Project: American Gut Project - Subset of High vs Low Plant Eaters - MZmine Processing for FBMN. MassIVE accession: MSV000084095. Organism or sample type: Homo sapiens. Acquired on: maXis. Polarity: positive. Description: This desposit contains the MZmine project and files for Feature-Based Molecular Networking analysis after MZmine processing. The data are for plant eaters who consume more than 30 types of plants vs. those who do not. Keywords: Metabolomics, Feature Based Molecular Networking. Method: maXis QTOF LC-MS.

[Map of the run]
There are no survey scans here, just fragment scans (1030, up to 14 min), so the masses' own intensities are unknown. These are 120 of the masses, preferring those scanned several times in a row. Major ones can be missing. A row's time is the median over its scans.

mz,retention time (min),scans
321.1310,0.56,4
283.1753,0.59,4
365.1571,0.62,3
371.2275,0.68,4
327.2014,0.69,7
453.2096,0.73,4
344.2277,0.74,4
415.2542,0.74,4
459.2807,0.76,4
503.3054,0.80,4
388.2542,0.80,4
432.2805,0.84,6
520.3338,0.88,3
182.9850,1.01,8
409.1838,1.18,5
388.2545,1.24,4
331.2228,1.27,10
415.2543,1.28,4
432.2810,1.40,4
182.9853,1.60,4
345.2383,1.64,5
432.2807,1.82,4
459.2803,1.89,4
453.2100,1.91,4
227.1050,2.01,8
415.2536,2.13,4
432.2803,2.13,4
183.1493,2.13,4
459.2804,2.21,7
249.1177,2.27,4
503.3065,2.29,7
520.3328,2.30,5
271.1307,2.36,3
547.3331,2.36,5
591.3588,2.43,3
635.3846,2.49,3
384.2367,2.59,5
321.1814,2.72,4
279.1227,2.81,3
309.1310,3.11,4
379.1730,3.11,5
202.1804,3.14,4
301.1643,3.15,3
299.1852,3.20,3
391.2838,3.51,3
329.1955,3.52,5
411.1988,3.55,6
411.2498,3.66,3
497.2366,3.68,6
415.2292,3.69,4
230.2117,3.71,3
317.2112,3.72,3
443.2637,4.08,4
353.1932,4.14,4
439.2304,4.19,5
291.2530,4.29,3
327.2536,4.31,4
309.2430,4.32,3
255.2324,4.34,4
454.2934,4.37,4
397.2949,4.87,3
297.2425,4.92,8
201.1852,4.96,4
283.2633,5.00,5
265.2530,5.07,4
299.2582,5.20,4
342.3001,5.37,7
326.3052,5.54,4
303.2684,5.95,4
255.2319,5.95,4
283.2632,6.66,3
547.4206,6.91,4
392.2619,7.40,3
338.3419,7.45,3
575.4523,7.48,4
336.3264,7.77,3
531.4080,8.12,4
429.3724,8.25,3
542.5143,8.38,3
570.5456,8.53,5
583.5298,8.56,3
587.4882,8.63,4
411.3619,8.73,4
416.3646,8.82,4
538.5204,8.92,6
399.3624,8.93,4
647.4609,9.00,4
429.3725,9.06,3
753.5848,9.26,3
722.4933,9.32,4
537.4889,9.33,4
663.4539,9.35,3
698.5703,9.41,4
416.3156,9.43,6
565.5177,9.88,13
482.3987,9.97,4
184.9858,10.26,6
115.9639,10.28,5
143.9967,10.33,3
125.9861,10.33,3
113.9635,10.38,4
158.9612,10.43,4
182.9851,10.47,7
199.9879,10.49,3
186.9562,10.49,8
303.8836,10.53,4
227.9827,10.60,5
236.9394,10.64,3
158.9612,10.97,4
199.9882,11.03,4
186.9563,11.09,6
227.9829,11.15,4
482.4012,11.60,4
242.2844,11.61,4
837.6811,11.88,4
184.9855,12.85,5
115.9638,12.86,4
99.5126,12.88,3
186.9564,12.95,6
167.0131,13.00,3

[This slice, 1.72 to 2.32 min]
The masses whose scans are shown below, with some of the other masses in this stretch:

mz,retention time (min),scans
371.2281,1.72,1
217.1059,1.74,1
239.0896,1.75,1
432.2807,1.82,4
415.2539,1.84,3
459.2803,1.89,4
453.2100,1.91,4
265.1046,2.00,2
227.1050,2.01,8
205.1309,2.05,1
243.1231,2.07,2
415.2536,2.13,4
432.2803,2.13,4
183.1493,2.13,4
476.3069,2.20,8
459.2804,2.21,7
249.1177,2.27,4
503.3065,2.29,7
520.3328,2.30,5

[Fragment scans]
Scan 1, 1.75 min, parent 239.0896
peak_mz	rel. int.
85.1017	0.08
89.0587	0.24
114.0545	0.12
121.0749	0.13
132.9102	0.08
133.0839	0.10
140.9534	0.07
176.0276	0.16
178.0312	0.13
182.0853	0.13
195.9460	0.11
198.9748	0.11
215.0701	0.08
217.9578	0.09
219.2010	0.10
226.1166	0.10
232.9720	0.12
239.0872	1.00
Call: Low-mass fragments fit 114.0545 C5H8NO2+, 85.1017 C6H13+.

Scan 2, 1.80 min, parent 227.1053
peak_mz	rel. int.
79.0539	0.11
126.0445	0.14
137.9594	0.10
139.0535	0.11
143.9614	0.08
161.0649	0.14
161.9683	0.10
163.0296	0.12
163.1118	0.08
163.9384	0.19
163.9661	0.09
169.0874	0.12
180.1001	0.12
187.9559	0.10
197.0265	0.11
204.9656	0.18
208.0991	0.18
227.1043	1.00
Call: Low-mass fragments fit 163.1118 C11H15O+, 79.0539 C6H7+.

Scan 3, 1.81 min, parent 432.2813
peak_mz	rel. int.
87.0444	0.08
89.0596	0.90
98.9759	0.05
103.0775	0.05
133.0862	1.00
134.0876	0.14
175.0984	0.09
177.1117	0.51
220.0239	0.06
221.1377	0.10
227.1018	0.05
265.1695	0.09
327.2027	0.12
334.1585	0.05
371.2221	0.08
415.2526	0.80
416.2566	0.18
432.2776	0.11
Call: Likely Nonaethylene glycol, OCCOCCOCCOCCOCCOCCOCCOCCOCCO (C18H38O10, [M+NH4]+). Class: Organooxygen compounds.
Ranked candidates for C18H38O10 [M+NH4]+:
- Nonaethylene glycol, OCCOCCOCCOCCOCCOCCOCCOCCOCCO: 0.84
- none of these: 0.16
Fragment ions:
- 87.0444 C4H7O2+
- 89.0596 C4H9O2+ from *CCOCCO
- 133.0862 C6H13O3+ from *CCOCCOCCO
- 177.1117 C8H17O4+ from *CCOCCOCCOCCO
- 221.1377 C10H21O5+ from *CCOCCOCCOCCOCCO
- 327.2027 C14H31O8+ from *OCCOCCOCCOCCOCCOCCOCCO
- 415.2526 C18H39O10+ (NH3 lost)
- 432.2776 C18H42NO10+ precursor

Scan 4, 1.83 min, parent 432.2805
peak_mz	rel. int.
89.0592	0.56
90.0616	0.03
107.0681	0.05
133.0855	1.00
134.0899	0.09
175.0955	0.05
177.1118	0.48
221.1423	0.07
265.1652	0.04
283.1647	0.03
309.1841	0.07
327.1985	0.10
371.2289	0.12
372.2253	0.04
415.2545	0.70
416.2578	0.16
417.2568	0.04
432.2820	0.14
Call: Likely Nonaethylene glycol, OCCOCCOCCOCCOCCOCCOCCOCCOCCO (C18H38O10, [M+NH4]+). Class: Organooxygen compounds.
Ranked candidates for C18H38O10 [M+NH4]+:
- Nonaethylene glycol, OCCOCCOCCOCCOCCOCCOCCOCCOCCO: 0.83
- none of these: 0.17
Fragment ions:
- 89.0592 C4H9O2+ from *CCOCCO
- 133.0855 C6H13O3+ from *CCOCCOCCO
- 175.0955 C8H15O4+
- 177.1118 C8H17O4+ from *CCOCCOCCOCCO
- 371.2289 C16H35O9+ from *OCCOCCOCCOCCOCCOCCOCCOCCO
- 415.2545 C18H39O10+ (NH3 lost)
- 432.2820 C18H42NO10+ precursor

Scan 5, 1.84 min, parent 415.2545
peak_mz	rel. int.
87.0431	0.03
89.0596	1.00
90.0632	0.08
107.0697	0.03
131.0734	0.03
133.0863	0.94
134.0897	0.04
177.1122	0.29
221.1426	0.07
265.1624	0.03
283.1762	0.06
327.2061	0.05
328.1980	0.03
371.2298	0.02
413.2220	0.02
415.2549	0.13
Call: Comes out with scan 3, and the two masses fit one molecule, C18H38O10, as [M+NH4]+ there and [M+H]+ here. C18H38O10, seen as [M+H]+. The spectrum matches Nonaethylene glycol, OCCOCCOCCOCCOCCOCCOCCOCCOCCO (MSI level 2). Compound class: Organic oxygen compounds > Organooxygen compounds.
Fragment ions:
- 87.0431 C4H7O2+
- 89.0596 C4H9O2+ from *CCOCCO
- 107.0697 C4H11O3+ from *OCCOCCO
- 133.0863 C6H13O3+ from *CCOCCOCCO
- 177.1122 C8H17O4+ from *CCOCCOCCOCCO
- 283.1762 C12H27O7+ from *OCCOCCOCCOCCOCCOCCO
- 415.2549 C18H39O10+ precursor

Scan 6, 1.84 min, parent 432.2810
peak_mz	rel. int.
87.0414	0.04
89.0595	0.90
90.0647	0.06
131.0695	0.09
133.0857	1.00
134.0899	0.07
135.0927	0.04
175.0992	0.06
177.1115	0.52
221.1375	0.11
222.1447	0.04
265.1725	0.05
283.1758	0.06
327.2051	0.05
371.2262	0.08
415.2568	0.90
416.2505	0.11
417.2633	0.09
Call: Likely Nonaethylene glycol, OCCOCCOCCOCCOCCOCCOCCOCCOCCO (C18H38O10, [M+NH4]+). Class: Organooxygen compounds.
Ranked candidates for C18H38O10 [M+NH4]+:
- Nonaethylene glycol, OCCOCCOCCOCCOCCOCCOCCOCCOCCO: 0.85
- none of these: 0.15
Fragment ions:
- 89.0595 C4H9O2+ from *CCOCCO
- 131.0695 C6H11O3+
- 133.0857 C6H13O3+ from *CCOCCOCCO
- 177.1115 C8H17O4+ from *CCOCCOCCOCCO
- 221.1375 C10H21O5+ from *CCOCCOCCOCCOCCO
- 283.1758 C12H27O7+ from *OCCOCCOCCOCCOCCOCCO
- 371.2262 C16H35O9+ from *OCCOCCOCCOCCOCCOCCOCCOCCO
- 416.2505 C17H38NO10+ (CH4 lost)

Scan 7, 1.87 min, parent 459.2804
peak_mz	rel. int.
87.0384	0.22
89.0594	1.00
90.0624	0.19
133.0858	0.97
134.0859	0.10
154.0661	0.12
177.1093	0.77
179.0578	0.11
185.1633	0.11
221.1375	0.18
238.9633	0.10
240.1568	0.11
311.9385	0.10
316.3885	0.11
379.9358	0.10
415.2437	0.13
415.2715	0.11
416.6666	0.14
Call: Likely decaethylene glycol, OCCOCCOCCOCCOCCOCCOCCOCCOCCOCCO (C20H42O11, [M+H]+). Some main peaks are unassigned, so the spectrum may be mixed.

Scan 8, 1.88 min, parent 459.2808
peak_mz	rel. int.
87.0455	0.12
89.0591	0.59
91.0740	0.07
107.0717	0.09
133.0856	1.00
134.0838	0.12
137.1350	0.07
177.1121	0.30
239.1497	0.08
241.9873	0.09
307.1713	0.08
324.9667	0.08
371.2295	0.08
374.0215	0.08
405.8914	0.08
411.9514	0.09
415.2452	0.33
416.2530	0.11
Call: Likely decaethylene glycol, OCCOCCOCCOCCOCCOCCOCCOCCOCCOCCO (C20H42O11, [M+H]+). Class: Organooxygen compounds.
Ranked candidates for C20H42O11 [M+H]+:
- decaethylene glycol, OCCOCCOCCOCCOCCOCCOCCOCCOCCOCCO: 0.79
- none of these: 0.21
Fragment ions:
- 89.0591 C4H9O2+ from *CCOCCO
- 133.0856 C6H13O3+ from *CCOCCOCCO
- 177.1121 C8H17O4+ from *CCOCCOCCOCCO
- 239.1497 C10H23O6+ from *OCCOCCOCCOCCOCCO

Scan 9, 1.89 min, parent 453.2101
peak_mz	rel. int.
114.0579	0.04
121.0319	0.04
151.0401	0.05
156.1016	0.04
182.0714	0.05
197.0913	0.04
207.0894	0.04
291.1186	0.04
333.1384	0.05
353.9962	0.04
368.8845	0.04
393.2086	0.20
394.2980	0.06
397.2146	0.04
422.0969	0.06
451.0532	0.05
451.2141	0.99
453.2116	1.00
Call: Ion formula probably C18H38KO10+. Another ion of the same compound would help confirm this.

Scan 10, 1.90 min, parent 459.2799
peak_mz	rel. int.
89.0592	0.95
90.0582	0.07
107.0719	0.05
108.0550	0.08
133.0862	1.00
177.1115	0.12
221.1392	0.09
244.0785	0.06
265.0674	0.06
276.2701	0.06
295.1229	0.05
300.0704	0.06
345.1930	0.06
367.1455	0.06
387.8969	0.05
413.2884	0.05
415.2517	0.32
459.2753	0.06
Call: Likely decaethylene glycol, OCCOCCOCCOCCOCCOCCOCCOCCOCCOCCO (C20H42O11, [M+H]+). Class: Organooxygen compounds.
Ranked candidates for C20H42O11 [M+H]+:
- decaethylene glycol, OCCOCCOCCOCCOCCOCCOCCOCCOCCOCCO: 0.79
- none of these: 0.21
Fragment ions:
- 89.0592 C4H9O2+ from *CCOCCO
- 133.0862 C6H13O3+ from *CCOCCOCCO
- 177.1115 C8H17O4+ from *CCOCCOCCOCCO
- 221.1392 C10H21O5+ from *CCOCCOCCOCCOCCO
- 415.2517 C18H39O10+ (C2H4O lost)
- 459.2753 C20H43O11+ precursor

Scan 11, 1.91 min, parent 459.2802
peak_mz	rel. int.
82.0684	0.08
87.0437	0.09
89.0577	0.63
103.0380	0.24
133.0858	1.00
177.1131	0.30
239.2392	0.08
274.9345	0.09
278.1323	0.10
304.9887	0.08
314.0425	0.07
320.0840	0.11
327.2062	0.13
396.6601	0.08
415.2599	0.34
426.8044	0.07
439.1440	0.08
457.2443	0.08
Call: Likely decaethylene glycol, OCCOCCOCCOCCOCCOCCOCCOCCOCCOCCO (C20H42O11, [M+H]+).

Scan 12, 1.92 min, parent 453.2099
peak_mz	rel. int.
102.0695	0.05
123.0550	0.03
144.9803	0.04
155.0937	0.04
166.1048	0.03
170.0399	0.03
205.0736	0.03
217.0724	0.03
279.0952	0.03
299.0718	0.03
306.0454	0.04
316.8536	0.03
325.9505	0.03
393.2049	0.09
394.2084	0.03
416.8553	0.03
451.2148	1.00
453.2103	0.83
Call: Composition C18H38KO10+; not identified further. Another ion of the same compound would help confirm this.

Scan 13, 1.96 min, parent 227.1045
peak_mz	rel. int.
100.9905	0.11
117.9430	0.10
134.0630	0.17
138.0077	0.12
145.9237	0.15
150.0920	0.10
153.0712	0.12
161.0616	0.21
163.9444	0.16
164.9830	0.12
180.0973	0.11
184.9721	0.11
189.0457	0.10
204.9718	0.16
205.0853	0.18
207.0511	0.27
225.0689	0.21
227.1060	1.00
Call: Low-mass fragments fit 150.0920 C9H12NO+.

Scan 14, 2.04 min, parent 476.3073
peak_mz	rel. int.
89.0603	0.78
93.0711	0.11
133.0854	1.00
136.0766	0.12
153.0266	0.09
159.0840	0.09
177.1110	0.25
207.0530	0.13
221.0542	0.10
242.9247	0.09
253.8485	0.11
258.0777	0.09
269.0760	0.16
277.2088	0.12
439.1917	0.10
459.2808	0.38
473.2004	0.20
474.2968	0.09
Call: Likely decaethylene glycol, OCCOCCOCCOCCOCCOCCOCCOCCOCCOCCO (C20H42O11, [M+NH4]+).
Ranked candidates for C20H42O11 [M+NH4]+:
- decaethylene glycol, OCCOCCOCCOCCOCCOCCOCCOCCOCCOCCO: 0.85
- none of these: 0.15
Fragment ions:
- 89.0603 C4H9O2+ from *CCOCCO
- 133.0854 C6H13O3+ from *CCOCCOCCO
- 459.2808 C20H43O11+ (NH3 lost)

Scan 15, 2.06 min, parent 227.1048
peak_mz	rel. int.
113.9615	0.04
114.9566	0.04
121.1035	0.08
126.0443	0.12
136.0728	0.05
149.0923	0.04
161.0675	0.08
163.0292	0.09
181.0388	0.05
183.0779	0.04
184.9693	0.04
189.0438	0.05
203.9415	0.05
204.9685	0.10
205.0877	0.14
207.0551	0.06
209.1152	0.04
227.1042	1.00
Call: Low-mass fragments fit 149.0923 C5H13N2O3+.

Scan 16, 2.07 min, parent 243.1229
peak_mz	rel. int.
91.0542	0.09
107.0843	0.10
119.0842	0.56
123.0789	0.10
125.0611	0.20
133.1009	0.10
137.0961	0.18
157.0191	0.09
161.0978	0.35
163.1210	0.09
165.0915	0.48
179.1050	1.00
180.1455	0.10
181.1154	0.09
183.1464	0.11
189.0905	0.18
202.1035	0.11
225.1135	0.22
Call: Neutral losses: 3 H2O to 189.0905. Low-mass fragments fit 165.0915 C10H13O2+, 137.0961 C9H13O+, 133.1009 C10H13+, 91.0542 C7H7+.

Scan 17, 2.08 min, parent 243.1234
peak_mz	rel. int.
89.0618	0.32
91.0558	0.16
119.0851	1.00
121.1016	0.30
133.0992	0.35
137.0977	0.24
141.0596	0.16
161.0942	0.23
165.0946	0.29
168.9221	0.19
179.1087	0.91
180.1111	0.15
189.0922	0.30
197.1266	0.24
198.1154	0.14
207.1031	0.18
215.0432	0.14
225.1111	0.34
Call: Ion formula probably C12H19O5+. Some main peaks are unassigned, so the spectrum may be mixed.

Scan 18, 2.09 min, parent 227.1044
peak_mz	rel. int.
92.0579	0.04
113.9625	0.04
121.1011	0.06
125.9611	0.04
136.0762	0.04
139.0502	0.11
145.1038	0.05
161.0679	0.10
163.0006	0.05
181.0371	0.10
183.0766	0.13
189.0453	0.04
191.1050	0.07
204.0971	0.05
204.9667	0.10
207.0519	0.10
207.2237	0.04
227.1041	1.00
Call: Low-mass fragments fit 139.0502 C6H7N2O2+, 136.0762 C8H10NO+, 121.1011 C9H13+.

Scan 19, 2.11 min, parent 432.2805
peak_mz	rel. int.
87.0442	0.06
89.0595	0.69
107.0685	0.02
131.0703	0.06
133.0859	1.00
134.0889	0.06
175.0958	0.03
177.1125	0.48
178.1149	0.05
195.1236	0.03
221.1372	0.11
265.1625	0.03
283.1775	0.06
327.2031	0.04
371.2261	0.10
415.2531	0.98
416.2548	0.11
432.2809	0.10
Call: Likely Nonaethylene glycol, OCCOCCOCCOCCOCCOCCOCCOCCOCCO (C18H38O10, [M+NH4]+). Class: Organooxygen compounds.
Ranked candidates for C18H38O10 [M+NH4]+:
- Nonaethylene glycol, OCCOCCOCCOCCOCCOCCOCCOCCOCCO: 0.86
- none of these: 0.14
Fragment ions:
- 87.0442 C4H7O2+
- 89.0595 C4H9O2+ from *CCOCCO
- 131.0703 C6H11O3+
- 133.0859 C6H13O3+ from *CCOCCOCCO
- 177.1125 C8H17O4+ from *CCOCCOCCOCCO
- 221.1372 C10H21O5+ from *CCOCCOCCOCCOCCO
- 371.2261 C16H35O9+ from *OCCOCCOCCOCCOCCOCCOCCOCCO
- 415.2531 C18H39O10+ (NH3 lost)
- 432.2809 C18H42NO10+ precursor

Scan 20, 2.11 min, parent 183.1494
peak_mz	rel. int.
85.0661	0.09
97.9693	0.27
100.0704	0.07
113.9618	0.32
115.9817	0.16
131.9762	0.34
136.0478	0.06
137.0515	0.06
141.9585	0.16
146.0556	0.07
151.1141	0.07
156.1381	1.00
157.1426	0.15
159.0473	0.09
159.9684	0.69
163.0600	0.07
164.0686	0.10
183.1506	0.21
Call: Ion C10H19N2O+, likely [M+H]+ of C10H18N2O; structure open. Some main peaks are unassigned, so the spectrum may be mixed.

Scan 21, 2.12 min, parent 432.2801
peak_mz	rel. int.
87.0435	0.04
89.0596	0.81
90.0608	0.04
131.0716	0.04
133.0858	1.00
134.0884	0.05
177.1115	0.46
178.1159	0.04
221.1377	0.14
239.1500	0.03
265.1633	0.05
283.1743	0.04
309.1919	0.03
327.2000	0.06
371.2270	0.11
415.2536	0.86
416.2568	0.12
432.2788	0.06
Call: Likely Nonaethylene glycol, OCCOCCOCCOCCOCCOCCOCCOCCOCCO (C18H38O10, [M+NH4]+). Class: Organooxygen compounds.
Ranked candidates for C18H38O10 [M+NH4]+:
- Nonaethylene glycol, OCCOCCOCCOCCOCCOCCOCCOCCOCCO: 0.86
- none of these: 0.14
Fragment ions:
- 89.0596 C4H9O2+ from *CCOCCO
- 133.0858 C6H13O3+ from *CCOCCOCCO
- 177.1115 C8H17O4+ from *CCOCCOCCOCCO
- 221.1377 C10H21O5+ from *CCOCCOCCOCCOCCO
- 327.2000 C14H31O8+ from *OCCOCCOCCOCCOCCOCCOCCO
- 371.2270 C16H35O9+ from *OCCOCCOCCOCCOCCOCCOCCOCCO
- 415.2536 C18H39O10+ (NH3 lost)
- 432.2788 C18H42NO10+ precursor

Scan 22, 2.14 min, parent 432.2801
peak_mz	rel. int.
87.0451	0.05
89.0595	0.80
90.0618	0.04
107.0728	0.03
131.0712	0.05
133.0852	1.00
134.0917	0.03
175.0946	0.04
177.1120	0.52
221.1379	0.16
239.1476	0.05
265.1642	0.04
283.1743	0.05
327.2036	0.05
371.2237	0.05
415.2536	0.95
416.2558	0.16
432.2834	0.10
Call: Likely Nonaethylene glycol, OCCOCCOCCOCCOCCOCCOCCOCCOCCO (C18H38O10, [M+NH4]+). Class: Organooxygen compounds.
Ranked candidates for C18H38O10 [M+NH4]+:
- Nonaethylene glycol, OCCOCCOCCOCCOCCOCCOCCOCCOCCO: 0.86
- none of these: 0.14
Fragment ions:
- 89.0595 C4H9O2+ from *CCOCCO
- 131.0712 C6H11O3+
- 133.0852 C6H13O3+ from *CCOCCOCCO
- 177.1120 C8H17O4+ from *CCOCCOCCOCCO
- 221.1379 C10H21O5+ from *CCOCCOCCOCCOCCO
- 283.1743 C12H27O7+ from *OCCOCCOCCOCCOCCOCCO
- 415.2536 C18H39O10+ (NH3 lost)
- 432.2834 C18H42NO10+ precursor

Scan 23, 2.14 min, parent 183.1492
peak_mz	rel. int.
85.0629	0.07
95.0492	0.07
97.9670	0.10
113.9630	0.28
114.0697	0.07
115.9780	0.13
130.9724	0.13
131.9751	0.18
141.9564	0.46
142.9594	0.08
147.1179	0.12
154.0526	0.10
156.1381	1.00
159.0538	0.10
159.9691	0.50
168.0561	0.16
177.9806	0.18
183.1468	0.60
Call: Neutral losses: HCN to 156.1381. Low-mass fragments fit 156.1381 C9H18NO+, 95.0492 C6H7O+.

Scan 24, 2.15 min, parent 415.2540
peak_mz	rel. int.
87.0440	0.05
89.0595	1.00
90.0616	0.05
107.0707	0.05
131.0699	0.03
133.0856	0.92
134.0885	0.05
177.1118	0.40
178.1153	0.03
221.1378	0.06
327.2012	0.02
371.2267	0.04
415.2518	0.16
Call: Comes out with scan 19, and the two masses fit one molecule, C18H38O10, as [M+NH4]+ there and [M+H]+ here. Putatively Nonaethylene glycol (C18H38O10, [M+H]+): C(COCCO)OCCOCCOCCOCCOCCOCCOCCO. (Organooxygen compounds).
Fragment ions:
- 87.0440 C4H7O2+
- 89.0595 C4H9O2+ from *CCOCCO
- 107.0707 C4H11O3+ from *OCCOCCO
- 131.0699 C6H11O3+
- 133.0856 C6H13O3+ from *CCOCCOCCO
- 177.1118 C8H17O4+ from *CCOCCOCCOCCO
- 221.1378 C10H21O5+ from *CCOCCOCCOCCOCCO
- 327.2012 C14H31O8+ from *OCCOCCOCCOCCOCCOCCOCCO
- 371.2267 C16H35O9+ (C2H4O lost)
- 415.2518 C18H39O10+ precursor

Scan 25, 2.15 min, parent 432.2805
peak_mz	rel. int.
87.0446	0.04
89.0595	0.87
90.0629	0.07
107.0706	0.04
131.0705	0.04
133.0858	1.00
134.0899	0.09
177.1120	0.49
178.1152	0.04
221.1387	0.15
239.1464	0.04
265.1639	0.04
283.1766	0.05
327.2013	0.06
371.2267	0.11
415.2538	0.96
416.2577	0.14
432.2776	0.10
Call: Likely Nonaethylene glycol, OCCOCCOCCOCCOCCOCCOCCOCCOCCO (C18H38O10, [M+NH4]+). Class: Organooxygen compounds.
Ranked candidates for C18H38O10 [M+NH4]+:
- Nonaethylene glycol, OCCOCCOCCOCCOCCOCCOCCOCCOCCO: 0.86
- none of these: 0.14
Fragment ions:
- 87.0446 C4H7O2+
- 89.0595 C4H9O2+ from *CCOCCO
- 131.0705 C6H11O3+
- 133.0858 C6H13O3+ from *CCOCCOCCO
- 177.1120 C8H17O4+ from *CCOCCOCCOCCO
- 221.1387 C10H21O5+ from *CCOCCOCCOCCOCCO
- 327.2013 C14H31O8+ from *OCCOCCOCCOCCOCCOCCOCCO
- 371.2267 C16H35O9+ from *OCCOCCOCCOCCOCCOCCOCCOCCO
- 415.2538 C18H39O10+ (NH3 lost)
- 432.2776 C18H42NO10+ precursor

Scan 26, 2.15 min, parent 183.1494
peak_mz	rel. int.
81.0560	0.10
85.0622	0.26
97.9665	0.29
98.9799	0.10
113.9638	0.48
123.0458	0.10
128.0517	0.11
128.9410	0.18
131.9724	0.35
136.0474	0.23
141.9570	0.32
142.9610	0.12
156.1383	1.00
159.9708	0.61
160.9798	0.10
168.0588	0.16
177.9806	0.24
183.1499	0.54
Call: Ion C10H19N2O+, likely [M+H]+ of C10H18N2O; structure open. Some main peaks are unassigned, so the spectrum may be mixed.

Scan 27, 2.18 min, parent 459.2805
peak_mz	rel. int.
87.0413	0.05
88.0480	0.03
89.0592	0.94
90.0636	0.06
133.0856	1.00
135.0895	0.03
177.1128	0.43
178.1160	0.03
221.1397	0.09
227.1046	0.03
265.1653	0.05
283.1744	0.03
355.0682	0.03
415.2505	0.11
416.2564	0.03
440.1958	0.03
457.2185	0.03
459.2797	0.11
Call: Comes out with scan 14, and together they fit one molecule, C20H42O11, as [M+NH4]+ there and [M+H]+ here. Likely decaethylene glycol, OCCOCCOCCOCCOCCOCCOCCOCCOCCOCCO (C20H42O11, [M+H]+). Class: Organooxygen compounds.
Ranked candidates for C20H42O11 [M+H]+:
- decaethylene glycol, OCCOCCOCCOCCOCCOCCOCCOCCOCCOCCO: 0.87
- none of these: 0.13
Fragment ions:
- 89.0592 C4H9O2+ from *CCOCCO
- 133.0856 C6H13O3+ from *CCOCCOCCO
- 177.1128 C8H17O4+ from *CCOCCOCCOCCO
- 265.1653 C12H25O6+ from *CCOCCOCCOCCOCCOCCO
- 459.2797 C20H43O11+ precursor

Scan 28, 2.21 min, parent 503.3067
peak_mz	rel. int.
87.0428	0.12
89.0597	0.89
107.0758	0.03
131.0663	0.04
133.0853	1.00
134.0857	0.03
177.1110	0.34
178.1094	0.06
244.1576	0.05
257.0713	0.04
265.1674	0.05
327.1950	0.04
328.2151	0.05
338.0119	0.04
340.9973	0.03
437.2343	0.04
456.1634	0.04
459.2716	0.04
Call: Likely undecaethylene glycol, OCCOCCOCCOCCOCCOCCOCCOCCOCCOCCOCCO (C22H46O12, [M+H]+). Class: Organooxygen compounds. A better scan would help confirm this.
Ranked candidates for C22H46O12 [M+H]+:
- undecaethylene glycol, OCCOCCOCCOCCOCCOCCOCCOCCOCCOCCOCCO: 0.78
- none of these: 0.22
Fragment ions:
- 89.0597 C4H9O2+ from *CCOCCO
- 133.0853 C6H13O3+ from *CCOCCOCCO

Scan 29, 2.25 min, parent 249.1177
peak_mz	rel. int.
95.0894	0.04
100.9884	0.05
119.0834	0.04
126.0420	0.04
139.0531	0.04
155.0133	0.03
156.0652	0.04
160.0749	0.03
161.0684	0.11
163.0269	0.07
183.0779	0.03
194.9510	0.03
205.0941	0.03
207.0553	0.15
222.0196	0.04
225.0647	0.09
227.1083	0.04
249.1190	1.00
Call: No annotation.

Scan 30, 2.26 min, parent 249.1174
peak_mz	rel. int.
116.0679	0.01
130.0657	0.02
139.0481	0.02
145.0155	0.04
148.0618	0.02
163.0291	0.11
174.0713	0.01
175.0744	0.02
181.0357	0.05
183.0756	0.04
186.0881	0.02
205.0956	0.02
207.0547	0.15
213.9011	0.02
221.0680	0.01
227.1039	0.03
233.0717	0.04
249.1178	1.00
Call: Low-mass fragments fit 130.0657 C9H8N+.

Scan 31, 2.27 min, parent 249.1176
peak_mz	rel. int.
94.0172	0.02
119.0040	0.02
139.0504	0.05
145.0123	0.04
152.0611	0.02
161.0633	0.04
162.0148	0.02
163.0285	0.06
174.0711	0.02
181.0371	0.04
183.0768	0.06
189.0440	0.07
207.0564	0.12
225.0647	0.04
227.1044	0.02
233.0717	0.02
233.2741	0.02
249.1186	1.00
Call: Unassigned.

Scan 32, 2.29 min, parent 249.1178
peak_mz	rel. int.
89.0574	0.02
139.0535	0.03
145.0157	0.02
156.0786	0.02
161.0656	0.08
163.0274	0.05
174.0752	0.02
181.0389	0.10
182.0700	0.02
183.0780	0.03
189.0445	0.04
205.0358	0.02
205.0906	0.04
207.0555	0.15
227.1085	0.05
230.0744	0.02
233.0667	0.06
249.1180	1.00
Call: Unassigned.

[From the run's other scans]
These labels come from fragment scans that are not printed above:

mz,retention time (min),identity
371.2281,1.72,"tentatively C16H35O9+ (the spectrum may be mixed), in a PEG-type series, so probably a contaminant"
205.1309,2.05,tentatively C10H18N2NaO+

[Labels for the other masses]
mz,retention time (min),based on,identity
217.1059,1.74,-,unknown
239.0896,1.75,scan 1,unknown
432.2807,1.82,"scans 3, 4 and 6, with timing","probably [M+NH4]+ of the molecule that gives 415.2539 (putatively Nonaethylene glycol), usually a lab contaminant"
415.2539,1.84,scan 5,"putatively Nonaethylene glycol, C18H38O10 [M+H]+, usually a lab contaminant"
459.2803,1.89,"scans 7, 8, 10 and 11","likely decaethylene glycol, C20H42O11 [M+H]+ (the spectrum may be mixed), usually a lab contaminant"
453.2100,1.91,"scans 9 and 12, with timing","probably [M+K]+ of the molecule that gives 415.2539 (putatively Nonaethylene glycol), usually a lab contaminant"
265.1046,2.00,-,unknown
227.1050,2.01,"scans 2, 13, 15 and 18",unknown
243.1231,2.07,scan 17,tentatively C12H19O5+ (the spectrum may be mixed)
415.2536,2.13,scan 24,"putatively Nonaethylene glycol, C18H38O10 [M+H]+, usually a lab contaminant"
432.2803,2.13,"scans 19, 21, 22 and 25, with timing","probably [M+NH4]+ of the molecule that gives 415.2536 (putatively Nonaethylene glycol), usually a lab contaminant"
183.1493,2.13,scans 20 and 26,probably C10H18N2O [M+H]+ (the spectrum may be mixed)
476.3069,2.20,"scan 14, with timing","probably [M+NH4]+ of the molecule that gives 459.2804 (likely decaethylene glycol), usually a lab contaminant"
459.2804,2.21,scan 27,"likely decaethylene glycol, C20H42O11 [M+H]+, usually a lab contaminant"
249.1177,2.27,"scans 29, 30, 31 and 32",unknown
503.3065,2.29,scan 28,"likely undecaethylene glycol, C22H46O12 [M+H]+, usually a lab contaminant"
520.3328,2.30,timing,"probably [M+NH4]+ of the molecule that gives 503.3065 (likely undecaethylene glycol), usually a lab contaminant"

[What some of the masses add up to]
- At 1.84 min, 3 masses probably come from one molecule, putatively Nonaethylene glycol (C18H38O10), usually a lab contaminant: 415.2539 [M+H]+, 432.2807 [M+NH4]+ and 453.2100 [M+K]+.
- At 2.13 min, 2 masses probably come from one molecule, putatively Nonaethylene glycol (C18H38O10), usually a lab contaminant: 415.2536 [M+H]+ and 432.2803 [M+NH4]+.
- At 2.21 min, 2 masses probably come from one molecule, likely decaethylene glycol (C20H42O11), usually a lab contaminant: 459.2804 [M+H]+ and 476.3069 [M+NH4]+.
- At 2.29 min, 2 masses probably come from one molecule, likely undecaethylene glycol (C22H46O12), usually a lab contaminant: 503.3065 [M+H]+ and 520.3328 [M+NH4]+.